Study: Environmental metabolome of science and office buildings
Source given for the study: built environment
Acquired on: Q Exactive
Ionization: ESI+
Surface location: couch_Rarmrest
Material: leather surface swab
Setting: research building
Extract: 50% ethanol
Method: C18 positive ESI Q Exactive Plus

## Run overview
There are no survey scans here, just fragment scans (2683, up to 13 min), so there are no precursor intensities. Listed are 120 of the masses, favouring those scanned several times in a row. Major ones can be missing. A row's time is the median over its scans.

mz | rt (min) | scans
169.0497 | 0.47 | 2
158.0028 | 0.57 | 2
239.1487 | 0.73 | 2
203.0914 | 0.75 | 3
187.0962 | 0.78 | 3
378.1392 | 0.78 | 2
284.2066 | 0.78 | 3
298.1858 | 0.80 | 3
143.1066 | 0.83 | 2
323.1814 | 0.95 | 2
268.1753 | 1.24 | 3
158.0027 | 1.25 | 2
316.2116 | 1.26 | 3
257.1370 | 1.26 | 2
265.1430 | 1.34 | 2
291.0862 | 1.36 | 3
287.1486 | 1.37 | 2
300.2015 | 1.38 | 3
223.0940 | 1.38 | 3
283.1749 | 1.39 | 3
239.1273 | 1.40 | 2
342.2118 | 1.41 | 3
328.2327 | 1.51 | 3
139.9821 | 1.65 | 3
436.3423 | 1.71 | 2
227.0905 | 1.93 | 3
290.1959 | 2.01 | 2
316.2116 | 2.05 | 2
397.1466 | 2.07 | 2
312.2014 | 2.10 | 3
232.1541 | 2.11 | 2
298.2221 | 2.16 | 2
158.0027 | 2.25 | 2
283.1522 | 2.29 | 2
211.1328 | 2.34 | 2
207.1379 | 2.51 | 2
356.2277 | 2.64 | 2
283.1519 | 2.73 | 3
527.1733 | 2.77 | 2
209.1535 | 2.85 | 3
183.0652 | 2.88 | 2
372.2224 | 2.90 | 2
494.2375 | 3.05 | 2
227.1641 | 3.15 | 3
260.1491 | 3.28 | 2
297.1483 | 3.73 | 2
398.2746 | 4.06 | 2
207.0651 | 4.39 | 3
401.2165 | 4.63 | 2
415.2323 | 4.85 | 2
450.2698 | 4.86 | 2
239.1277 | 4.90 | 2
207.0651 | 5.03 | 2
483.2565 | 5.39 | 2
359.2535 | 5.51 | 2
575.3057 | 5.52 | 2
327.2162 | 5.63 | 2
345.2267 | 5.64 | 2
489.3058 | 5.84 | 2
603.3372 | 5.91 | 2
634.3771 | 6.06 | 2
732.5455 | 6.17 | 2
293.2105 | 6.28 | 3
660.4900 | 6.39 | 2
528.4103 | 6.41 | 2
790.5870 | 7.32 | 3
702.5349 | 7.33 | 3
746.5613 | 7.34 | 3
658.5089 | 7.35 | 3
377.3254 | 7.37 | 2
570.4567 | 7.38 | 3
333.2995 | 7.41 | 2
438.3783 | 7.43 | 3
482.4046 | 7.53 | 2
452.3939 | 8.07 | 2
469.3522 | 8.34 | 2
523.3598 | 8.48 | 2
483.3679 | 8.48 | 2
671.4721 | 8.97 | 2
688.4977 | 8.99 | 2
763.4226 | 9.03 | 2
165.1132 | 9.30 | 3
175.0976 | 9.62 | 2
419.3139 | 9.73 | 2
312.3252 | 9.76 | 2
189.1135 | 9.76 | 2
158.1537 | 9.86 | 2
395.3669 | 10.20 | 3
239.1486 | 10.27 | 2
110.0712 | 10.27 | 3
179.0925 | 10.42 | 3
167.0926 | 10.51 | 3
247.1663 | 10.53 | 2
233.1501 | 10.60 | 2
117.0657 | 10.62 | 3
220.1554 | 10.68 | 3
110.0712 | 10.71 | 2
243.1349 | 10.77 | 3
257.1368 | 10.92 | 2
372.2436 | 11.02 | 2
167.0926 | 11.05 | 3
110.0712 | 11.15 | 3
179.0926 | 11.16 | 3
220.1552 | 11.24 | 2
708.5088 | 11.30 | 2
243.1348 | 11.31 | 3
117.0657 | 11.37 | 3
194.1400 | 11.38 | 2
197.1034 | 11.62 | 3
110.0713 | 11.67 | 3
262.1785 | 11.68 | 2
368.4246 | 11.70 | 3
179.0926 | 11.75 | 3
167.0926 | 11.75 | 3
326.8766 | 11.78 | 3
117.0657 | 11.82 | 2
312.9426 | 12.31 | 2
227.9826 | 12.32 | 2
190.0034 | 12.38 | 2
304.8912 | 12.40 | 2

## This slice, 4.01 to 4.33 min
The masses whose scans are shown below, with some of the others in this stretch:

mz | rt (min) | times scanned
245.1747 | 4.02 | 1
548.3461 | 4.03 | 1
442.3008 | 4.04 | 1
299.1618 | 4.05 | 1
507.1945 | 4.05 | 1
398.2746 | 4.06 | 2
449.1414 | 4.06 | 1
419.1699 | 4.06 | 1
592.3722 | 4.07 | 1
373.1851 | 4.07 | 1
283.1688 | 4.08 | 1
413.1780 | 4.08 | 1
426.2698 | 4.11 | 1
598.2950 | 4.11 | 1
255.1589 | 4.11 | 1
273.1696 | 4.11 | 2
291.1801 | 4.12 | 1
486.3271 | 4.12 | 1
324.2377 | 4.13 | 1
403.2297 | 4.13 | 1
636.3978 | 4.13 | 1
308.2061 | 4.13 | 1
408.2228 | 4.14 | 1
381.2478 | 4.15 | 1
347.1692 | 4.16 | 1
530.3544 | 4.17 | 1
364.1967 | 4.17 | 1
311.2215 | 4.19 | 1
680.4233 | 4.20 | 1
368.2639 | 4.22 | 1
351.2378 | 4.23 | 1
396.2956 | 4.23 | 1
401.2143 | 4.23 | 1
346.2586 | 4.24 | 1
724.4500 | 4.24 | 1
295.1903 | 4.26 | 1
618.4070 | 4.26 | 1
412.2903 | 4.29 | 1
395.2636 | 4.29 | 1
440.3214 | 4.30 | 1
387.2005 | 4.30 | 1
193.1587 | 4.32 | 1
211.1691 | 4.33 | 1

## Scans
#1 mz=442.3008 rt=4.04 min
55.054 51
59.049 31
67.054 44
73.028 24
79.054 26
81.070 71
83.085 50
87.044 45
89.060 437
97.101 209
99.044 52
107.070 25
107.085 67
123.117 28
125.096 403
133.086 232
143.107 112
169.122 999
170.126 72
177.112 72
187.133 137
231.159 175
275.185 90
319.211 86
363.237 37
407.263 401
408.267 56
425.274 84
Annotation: Likely formula C20H40O9 ([M+NH4]+, ion C20H44NO9+). Estimated probability 0.98.

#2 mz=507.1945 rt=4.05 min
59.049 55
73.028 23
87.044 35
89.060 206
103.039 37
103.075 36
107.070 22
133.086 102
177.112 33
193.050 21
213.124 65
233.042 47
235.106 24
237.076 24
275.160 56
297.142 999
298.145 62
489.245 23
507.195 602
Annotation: By mass alone: 133.086 C6H13O3+, 89.060 C4H9O2+, 59.049 C3H7O+. Candidate ion formulas, none certain: C22H32N2NaO10+, score 0.09.

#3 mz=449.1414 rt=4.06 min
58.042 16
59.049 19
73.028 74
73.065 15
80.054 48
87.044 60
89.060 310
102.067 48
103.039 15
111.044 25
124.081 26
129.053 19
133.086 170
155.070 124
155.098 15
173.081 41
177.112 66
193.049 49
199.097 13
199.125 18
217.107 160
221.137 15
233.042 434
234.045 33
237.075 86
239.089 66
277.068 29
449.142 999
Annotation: Ion formula probably C20H26NaO10+. Estimated probability 0.57.

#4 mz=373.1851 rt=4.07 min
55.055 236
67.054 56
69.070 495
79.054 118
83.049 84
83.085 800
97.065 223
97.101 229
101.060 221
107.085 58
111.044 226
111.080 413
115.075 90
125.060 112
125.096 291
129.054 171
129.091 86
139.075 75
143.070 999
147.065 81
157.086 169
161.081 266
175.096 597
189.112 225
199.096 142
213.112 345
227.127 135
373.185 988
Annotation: The ion is best explained as C18H29O8+.

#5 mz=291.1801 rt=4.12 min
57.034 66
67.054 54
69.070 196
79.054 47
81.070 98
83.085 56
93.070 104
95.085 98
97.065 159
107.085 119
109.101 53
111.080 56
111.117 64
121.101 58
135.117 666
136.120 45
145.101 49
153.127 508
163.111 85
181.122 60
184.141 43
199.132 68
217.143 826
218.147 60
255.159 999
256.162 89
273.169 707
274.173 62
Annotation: Precursor loses H2O to 273.169, 2 H2O to 255.159. Tentatively the lipid MG 11:1;O2 (C14H26O6, [M+H]+). Estimated probability 0.71.

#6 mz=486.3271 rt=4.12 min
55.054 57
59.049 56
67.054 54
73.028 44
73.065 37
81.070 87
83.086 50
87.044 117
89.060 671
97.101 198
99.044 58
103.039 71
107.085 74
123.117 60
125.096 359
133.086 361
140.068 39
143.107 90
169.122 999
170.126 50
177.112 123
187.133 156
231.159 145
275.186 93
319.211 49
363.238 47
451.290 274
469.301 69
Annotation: Likely formula C22H44O10 ([M+NH4]+, ion C22H48NO10+). Estimated probability 0.98.

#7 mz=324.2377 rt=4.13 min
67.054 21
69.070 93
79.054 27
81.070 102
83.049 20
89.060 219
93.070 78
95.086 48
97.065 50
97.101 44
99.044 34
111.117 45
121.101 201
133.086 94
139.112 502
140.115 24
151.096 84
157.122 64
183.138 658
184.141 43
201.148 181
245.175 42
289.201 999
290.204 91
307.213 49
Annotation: Likely formula C15H30O6 ([M+NH4]+, ion C15H34NO6+). Estimated probability 0.99. Class: Fatty Acyls.
Candidates for C15H30O6 [M+NH4]+, with the chance of each:
O=C(CCCCCCCCO)OCCOCCOCCO (in silico) 7%
O=C(O)CCCCCCCCOCCOCCOCCO (in silico) 3%
not listed 90%

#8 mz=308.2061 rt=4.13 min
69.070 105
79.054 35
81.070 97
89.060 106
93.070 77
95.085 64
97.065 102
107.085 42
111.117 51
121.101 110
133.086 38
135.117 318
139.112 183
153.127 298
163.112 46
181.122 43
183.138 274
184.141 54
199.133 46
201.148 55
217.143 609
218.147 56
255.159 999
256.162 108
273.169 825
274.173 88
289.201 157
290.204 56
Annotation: Appears at about the same time as scan 5, and the two masses fit one molecule, C14H26O6, as [M+H]+ there and [M+NH4]+ here. Precursor loses H2O + NH3 to 273.169, C3H9NO2 to 217.143. Tentatively the lipid MG 11:1;O2 (C14H26O6, [M+NH4]+). Estimated probability 0.76.

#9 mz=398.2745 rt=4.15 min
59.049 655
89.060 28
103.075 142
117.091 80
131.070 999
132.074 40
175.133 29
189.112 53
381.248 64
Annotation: Likely formula C18H36O8 ([M+NH4]+, ion C18H40NO8+). Estimated probability 0.99. Class: Organooxygen compounds.
Candidates for C18H36O8 [M+NH4]+, with the chance of each:
CC(O)COC(C)COC(C)COC(C)COC(C)COC(C)C(=O)O (in silico) 20%
CC(O)COC(C)COC(C)COC(C)C(=O)OC(C)COC(C)CO 3%
not listed 77%

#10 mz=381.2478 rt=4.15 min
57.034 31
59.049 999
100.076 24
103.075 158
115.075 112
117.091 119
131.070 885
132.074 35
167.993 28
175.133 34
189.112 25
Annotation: Likely formula C18H36O8 ([M+H]+, ion C18H37O8+). Estimated probability 0.96. Class: Organooxygen compounds.
Candidates for C18H36O8 [M+H]+, with the chance of each:
CC(O)COC(C)COC(C)COC(C)COC(C)COC(C)C(=O)O (in silico) 18%
CC(O)COC(C)COC(C)COC(C)C(=O)OC(C)COC(C)CO 5%
CC(O)COC(C)COC(C)COC(C)COC(C)COCCC(=O)O 3%
not listed 74%

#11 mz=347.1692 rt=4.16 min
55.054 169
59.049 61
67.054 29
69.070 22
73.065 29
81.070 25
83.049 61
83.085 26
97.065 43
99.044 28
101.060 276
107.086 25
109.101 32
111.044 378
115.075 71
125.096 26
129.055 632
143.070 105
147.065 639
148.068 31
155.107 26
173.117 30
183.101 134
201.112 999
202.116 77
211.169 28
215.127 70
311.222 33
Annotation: Ion formula probably C16H27O8+. Estimated probability 0.60.

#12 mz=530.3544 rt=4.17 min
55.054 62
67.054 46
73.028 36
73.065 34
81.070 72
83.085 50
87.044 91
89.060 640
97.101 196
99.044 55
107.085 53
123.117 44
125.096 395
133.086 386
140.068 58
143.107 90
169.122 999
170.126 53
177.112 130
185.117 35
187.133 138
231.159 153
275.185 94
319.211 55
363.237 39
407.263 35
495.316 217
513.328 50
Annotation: Likely formula C24H48O11 ([M+NH4]+, ion C24H52NO11+). Estimated probability 0.98.

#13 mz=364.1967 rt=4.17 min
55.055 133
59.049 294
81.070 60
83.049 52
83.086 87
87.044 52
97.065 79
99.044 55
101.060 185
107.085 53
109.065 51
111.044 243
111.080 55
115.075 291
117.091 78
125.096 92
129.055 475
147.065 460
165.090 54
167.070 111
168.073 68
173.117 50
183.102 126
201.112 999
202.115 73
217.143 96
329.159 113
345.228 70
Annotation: Likely formula C16H26O8 ([M+NH4]+, ion C16H30NO8+). Estimated probability 0.94.
Candidates for C16H26O8 [M+NH4]+, with the chance of each:
6-[4-(5-carboxypentanoyloxy)butoxy]-6-oxohexanoic acid, O=C(O)CCCCC(=O)OCCCCOC(=O)CCCCC(=O)O 15%
6-[3-(5-carboxypentanoyloxy)butoxy]-6-oxohexanoic acid, CC(CCOC(=O)CCCCC(=O)O)OC(=O)CCCCC(=O)O 5%
not listed 80%

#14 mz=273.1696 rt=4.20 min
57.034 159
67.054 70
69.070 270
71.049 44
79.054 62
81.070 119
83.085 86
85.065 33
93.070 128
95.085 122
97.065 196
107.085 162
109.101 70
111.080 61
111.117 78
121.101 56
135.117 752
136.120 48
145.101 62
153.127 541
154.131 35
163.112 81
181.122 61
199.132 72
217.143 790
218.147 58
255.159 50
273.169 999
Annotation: Likely formula C14H24O5 ([M+H]+, ion C14H25O5+). Estimated probability 0.87.

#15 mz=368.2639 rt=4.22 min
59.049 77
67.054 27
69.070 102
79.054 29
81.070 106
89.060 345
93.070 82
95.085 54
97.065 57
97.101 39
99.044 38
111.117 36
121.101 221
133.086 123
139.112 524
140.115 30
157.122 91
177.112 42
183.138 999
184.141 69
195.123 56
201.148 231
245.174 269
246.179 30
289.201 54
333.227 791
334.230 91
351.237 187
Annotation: Likely formula C17H34O7 ([M+NH4]+, ion C17H38NO7+). Estimated probability 0.99.

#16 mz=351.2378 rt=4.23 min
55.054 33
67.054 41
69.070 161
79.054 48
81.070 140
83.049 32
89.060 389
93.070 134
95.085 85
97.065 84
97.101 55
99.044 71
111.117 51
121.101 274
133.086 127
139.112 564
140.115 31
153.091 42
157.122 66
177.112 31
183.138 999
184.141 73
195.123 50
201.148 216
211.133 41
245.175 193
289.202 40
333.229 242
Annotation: Comes out with scan 15, and the two masses fit one molecule, C17H34O7, as [M+NH4]+ there and [M+H]+ here. That would make the ion C17H35O7+.

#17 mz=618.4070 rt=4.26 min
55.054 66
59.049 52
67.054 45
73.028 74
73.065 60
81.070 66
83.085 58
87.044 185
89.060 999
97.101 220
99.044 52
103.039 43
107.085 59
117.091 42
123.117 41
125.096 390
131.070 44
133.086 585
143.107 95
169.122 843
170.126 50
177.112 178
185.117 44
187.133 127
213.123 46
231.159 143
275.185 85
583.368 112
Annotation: Likely formula C28H56O13 ([M+NH4]+, ion C28H60NO13+). Estimated probability 0.98.

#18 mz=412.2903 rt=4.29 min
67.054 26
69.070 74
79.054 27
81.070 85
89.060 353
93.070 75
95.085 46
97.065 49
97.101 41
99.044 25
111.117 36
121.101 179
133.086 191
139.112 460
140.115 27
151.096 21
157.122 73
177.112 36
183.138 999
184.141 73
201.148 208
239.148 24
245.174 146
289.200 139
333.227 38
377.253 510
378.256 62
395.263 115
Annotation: Likely formula C19H38O8 ([M+NH4]+, ion C19H42NO8+). Estimated probability 0.99.

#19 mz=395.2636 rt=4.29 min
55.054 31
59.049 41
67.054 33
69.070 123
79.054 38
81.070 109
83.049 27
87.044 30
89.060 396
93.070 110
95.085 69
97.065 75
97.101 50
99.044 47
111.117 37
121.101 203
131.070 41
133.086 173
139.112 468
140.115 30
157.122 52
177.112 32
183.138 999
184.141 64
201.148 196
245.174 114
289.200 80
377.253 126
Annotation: Elutes with scan 18, and the two masses fit one molecule, C19H38O8, as [M+NH4]+ there and [M+H]+ here. That would make the ion C19H39O8+.

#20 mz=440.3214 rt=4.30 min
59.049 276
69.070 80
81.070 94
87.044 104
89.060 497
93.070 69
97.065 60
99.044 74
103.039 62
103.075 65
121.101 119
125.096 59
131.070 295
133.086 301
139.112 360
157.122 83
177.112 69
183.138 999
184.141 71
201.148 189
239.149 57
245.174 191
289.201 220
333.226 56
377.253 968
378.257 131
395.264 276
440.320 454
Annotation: Precursor loses C2H7N to 395.264. Likely formula C21H42O8 ([M+NH4]+, ion C21H46NO8+). Estimated probability 0.84.

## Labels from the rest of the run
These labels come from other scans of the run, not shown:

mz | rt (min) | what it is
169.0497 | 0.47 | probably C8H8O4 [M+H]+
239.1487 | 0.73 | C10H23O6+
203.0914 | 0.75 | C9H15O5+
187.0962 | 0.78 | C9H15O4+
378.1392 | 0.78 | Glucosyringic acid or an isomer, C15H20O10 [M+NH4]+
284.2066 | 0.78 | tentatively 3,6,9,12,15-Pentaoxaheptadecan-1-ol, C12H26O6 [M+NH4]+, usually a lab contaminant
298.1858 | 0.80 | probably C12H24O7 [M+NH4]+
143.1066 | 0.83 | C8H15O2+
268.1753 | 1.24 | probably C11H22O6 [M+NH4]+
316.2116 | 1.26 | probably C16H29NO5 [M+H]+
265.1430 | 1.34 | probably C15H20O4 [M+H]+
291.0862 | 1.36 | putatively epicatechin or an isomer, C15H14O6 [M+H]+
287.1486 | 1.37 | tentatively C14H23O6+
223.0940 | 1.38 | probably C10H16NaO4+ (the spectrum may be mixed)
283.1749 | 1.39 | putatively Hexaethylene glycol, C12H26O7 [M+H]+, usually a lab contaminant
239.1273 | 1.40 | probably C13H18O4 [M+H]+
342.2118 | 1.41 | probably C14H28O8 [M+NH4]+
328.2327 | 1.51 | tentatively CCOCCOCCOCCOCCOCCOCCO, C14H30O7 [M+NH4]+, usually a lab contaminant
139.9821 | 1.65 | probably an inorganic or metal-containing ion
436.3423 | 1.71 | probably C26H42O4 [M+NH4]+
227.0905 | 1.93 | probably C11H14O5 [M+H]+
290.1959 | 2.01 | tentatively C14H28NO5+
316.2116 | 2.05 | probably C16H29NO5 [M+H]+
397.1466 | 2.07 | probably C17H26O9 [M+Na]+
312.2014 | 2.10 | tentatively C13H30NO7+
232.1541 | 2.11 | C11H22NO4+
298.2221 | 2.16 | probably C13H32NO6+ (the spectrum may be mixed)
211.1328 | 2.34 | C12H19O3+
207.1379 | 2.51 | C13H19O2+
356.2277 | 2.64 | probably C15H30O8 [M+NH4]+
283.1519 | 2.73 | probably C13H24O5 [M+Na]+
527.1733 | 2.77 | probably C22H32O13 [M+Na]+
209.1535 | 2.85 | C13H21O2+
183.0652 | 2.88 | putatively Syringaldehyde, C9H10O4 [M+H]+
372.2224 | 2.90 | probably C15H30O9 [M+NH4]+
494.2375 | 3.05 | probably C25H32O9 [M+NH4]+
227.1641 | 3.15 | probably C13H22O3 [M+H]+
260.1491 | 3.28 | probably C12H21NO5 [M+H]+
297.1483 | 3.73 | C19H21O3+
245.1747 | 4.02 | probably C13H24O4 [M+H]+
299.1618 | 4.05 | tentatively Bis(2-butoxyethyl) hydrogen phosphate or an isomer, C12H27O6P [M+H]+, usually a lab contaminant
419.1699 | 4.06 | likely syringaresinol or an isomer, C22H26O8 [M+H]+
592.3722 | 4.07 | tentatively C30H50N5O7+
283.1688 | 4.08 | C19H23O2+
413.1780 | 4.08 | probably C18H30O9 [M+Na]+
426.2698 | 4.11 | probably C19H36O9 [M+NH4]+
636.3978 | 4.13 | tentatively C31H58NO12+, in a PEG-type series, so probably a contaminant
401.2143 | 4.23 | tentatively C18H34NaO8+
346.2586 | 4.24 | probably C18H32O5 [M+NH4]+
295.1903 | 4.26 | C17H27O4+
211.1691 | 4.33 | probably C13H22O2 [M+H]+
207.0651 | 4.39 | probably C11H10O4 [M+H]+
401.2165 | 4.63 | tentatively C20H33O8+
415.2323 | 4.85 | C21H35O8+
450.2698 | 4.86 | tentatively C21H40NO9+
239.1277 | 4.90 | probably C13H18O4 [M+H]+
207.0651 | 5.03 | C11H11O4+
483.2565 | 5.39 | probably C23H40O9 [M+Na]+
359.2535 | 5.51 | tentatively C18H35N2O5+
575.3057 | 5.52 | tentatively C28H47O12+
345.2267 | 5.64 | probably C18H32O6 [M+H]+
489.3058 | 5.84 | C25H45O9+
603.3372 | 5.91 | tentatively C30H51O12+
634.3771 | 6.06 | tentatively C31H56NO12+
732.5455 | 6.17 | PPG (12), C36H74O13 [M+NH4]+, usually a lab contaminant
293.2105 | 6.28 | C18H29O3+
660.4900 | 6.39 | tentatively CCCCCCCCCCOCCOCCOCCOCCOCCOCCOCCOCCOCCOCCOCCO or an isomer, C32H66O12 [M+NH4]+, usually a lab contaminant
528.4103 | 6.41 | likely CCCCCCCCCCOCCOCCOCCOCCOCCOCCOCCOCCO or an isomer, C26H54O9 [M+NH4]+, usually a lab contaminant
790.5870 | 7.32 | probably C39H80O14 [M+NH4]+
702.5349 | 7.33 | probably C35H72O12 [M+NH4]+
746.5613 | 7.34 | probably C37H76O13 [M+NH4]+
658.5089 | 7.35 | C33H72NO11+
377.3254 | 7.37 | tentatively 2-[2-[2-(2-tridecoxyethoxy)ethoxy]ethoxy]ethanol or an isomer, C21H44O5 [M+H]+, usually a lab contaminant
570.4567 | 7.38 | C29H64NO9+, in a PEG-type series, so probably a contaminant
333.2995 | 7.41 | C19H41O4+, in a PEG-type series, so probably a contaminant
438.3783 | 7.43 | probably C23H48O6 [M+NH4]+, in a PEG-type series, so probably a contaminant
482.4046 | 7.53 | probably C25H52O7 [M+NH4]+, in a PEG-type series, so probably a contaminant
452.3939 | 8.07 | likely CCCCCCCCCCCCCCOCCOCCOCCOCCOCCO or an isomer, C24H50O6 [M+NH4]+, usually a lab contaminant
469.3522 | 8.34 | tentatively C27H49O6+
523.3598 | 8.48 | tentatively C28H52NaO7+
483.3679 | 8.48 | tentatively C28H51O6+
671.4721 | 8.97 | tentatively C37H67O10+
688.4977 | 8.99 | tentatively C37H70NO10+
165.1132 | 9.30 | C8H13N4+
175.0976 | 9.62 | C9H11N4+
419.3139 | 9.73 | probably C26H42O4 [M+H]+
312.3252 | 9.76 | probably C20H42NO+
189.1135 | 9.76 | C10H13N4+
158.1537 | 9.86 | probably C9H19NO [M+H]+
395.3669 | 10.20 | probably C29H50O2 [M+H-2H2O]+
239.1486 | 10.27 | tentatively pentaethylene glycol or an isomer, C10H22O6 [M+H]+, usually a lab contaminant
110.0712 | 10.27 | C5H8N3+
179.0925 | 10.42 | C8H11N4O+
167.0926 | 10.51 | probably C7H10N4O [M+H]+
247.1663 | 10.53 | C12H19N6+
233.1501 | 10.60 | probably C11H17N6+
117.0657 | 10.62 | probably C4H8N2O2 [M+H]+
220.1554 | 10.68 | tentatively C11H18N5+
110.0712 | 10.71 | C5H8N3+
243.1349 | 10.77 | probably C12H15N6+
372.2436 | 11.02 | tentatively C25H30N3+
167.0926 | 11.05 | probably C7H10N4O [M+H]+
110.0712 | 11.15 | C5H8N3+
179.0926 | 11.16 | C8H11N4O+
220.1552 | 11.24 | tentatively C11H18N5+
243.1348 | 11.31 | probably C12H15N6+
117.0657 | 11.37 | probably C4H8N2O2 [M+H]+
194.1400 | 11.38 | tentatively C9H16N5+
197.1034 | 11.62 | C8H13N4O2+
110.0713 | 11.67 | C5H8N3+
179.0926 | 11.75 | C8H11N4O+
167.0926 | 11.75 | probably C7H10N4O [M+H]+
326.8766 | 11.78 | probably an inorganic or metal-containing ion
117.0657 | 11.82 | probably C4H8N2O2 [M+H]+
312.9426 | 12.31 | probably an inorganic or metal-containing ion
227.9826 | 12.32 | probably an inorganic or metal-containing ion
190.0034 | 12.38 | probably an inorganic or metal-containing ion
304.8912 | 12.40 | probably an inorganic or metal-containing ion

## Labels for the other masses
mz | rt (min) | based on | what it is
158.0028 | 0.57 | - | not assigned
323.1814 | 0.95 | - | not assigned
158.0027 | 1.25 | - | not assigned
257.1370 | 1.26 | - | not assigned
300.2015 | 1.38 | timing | probably [M+NH4]+ of the molecule that gives 283.1749 (putatively Hexaethylene glycol), usually a lab contaminant
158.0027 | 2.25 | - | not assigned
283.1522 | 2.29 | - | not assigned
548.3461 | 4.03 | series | likely a PEG-type polymer or detergent, one of a series 44.026 Da apart in neutral mass
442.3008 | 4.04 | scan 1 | probably C20H40O9 [M+NH4]+, in a PEG-type series, so probably a contaminant
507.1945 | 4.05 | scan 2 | not assigned
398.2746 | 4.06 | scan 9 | probably C18H36O8 [M+NH4]+, in a PEG-type series, so probably a contaminant
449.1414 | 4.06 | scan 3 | tentatively C20H26NaO10+
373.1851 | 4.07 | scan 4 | C18H29O8+
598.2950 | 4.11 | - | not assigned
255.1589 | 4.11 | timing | probably [M+H-2H2O]+ of the molecule that gives 291.1801 (tentatively MG 11:1;O2)
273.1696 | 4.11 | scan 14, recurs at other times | probably C14H24O5 [M+H]+ (perhaps background, or a peak's tail)
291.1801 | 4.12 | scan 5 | tentatively MG 11:1;O2, C14H26O6 [M+H]+
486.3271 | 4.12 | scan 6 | probably C22H44O10 [M+NH4]+, in a PEG-type series, so probably a contaminant
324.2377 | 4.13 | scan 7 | probably C15H30O6 [M+NH4]+, in a PEG-type series, so probably a contaminant
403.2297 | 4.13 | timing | probably [M+Na]+ of the molecule that gives 381.2478 (C18H36O8)
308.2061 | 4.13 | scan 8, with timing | probably [M+NH4]+ of the molecule that gives 291.1801 (tentatively MG 11:1;O2)
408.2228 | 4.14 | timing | probably [M+NH4]+ of the molecule that gives 413.1780 (C18H30O9)
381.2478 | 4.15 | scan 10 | probably C18H36O8 [M+H]+
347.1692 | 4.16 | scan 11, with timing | probably [M+H]+ of the molecule that gives 364.1967 (C16H26O8)
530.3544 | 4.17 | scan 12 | probably C24H48O11 [M+NH4]+, in a PEG-type series, so probably a contaminant
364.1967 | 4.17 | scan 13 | probably C16H26O8 [M+NH4]+
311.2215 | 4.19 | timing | probably [M+H-H2O]+ of the molecule that gives 346.2586 (C18H32O5)
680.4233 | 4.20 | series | likely a PEG-type polymer or detergent, one of a series 44.026 Da apart in neutral mass
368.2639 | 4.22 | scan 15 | probably C17H34O7 [M+NH4]+, in a PEG-type series, so probably a contaminant
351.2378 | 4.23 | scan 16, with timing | probably [M+H]+ of the molecule that gives 368.2639 (C17H34O7), in a PEG-type series, so probably a contaminant
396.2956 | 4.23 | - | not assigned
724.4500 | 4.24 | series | likely a PEG-type polymer or detergent, one of a series 44.026 Da apart in neutral mass
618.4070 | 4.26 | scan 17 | probably C28H56O13 [M+NH4]+
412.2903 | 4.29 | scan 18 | probably C19H38O8 [M+NH4]+, in a PEG-type series, so probably a contaminant
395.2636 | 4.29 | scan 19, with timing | probably [M+H]+ of the molecule that gives 412.2903 (C19H38O8), in a PEG-type series, so probably a contaminant
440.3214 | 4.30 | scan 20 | probably C21H42O8 [M+NH4]+
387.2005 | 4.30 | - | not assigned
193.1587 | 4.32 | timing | probably [M+H-H2O]+ of the molecule that gives 211.1691 (C13H22O2)
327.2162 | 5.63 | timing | probably [M+H-H2O]+ of the molecule that gives 345.2267 (C18H32O6)
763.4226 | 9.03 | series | likely a PEG-type polymer or detergent, one of a series 44.026 Da apart in neutral mass
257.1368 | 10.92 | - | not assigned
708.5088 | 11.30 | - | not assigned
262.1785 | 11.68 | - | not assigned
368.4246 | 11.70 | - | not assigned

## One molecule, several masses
- At 1.39 min, 2 masses probably come from one molecule, putatively Hexaethylene glycol (C12H26O7), usually a lab contaminant: 283.1749 [M+H]+ and 300.2015 [M+NH4]+.
- At 4.08 min, 2 masses probably come from one molecule, C18H30O9: 413.1780 [M+Na]+ and 408.2228 [M+NH4]+.
- At 4.12 min, 3 masses probably come from one molecule, tentatively MG 11:1;O2 (C14H26O6): 291.1801 [M+H]+, 308.2061 [M+NH4]+ and 255.1589 [M+H-2H2O]+.
- At 4.15 min, 2 masses probably come from one molecule, C18H36O8: 381.2478 [M+H]+ and 403.2297 [M+Na]+.
- At 4.17 min, 2 masses probably come from one molecule, C16H26O8: 364.1967 [M+NH4]+ and 347.1692 [M+H]+.
- At 4.22 min, 2 masses probably come from one molecule, C17H34O7, in a PEG-type series, so probably a contaminant: 368.2639 [M+NH4]+ and 351.2378 [M+H]+.
- At 4.24 min, 2 masses probably come from one molecule, C18H32O5: 346.2586 [M+NH4]+ and 311.2215 [M+H-H2O]+.
- At 4.29 min, 2 masses probably come from one molecule, C19H38O8, in a PEG-type series, so probably a contaminant: 412.2903 [M+NH4]+ and 395.2636 [M+H]+.
- At 4.33 min, 2 masses probably come from one molecule, C13H22O2: 211.1691 [M+H]+ and 193.1587 [M+H-H2O]+.
- At 5.64 min, 2 masses probably come from one molecule, C18H32O6: 345.2267 [M+H]+ and 327.2162 [M+H-H2O]+.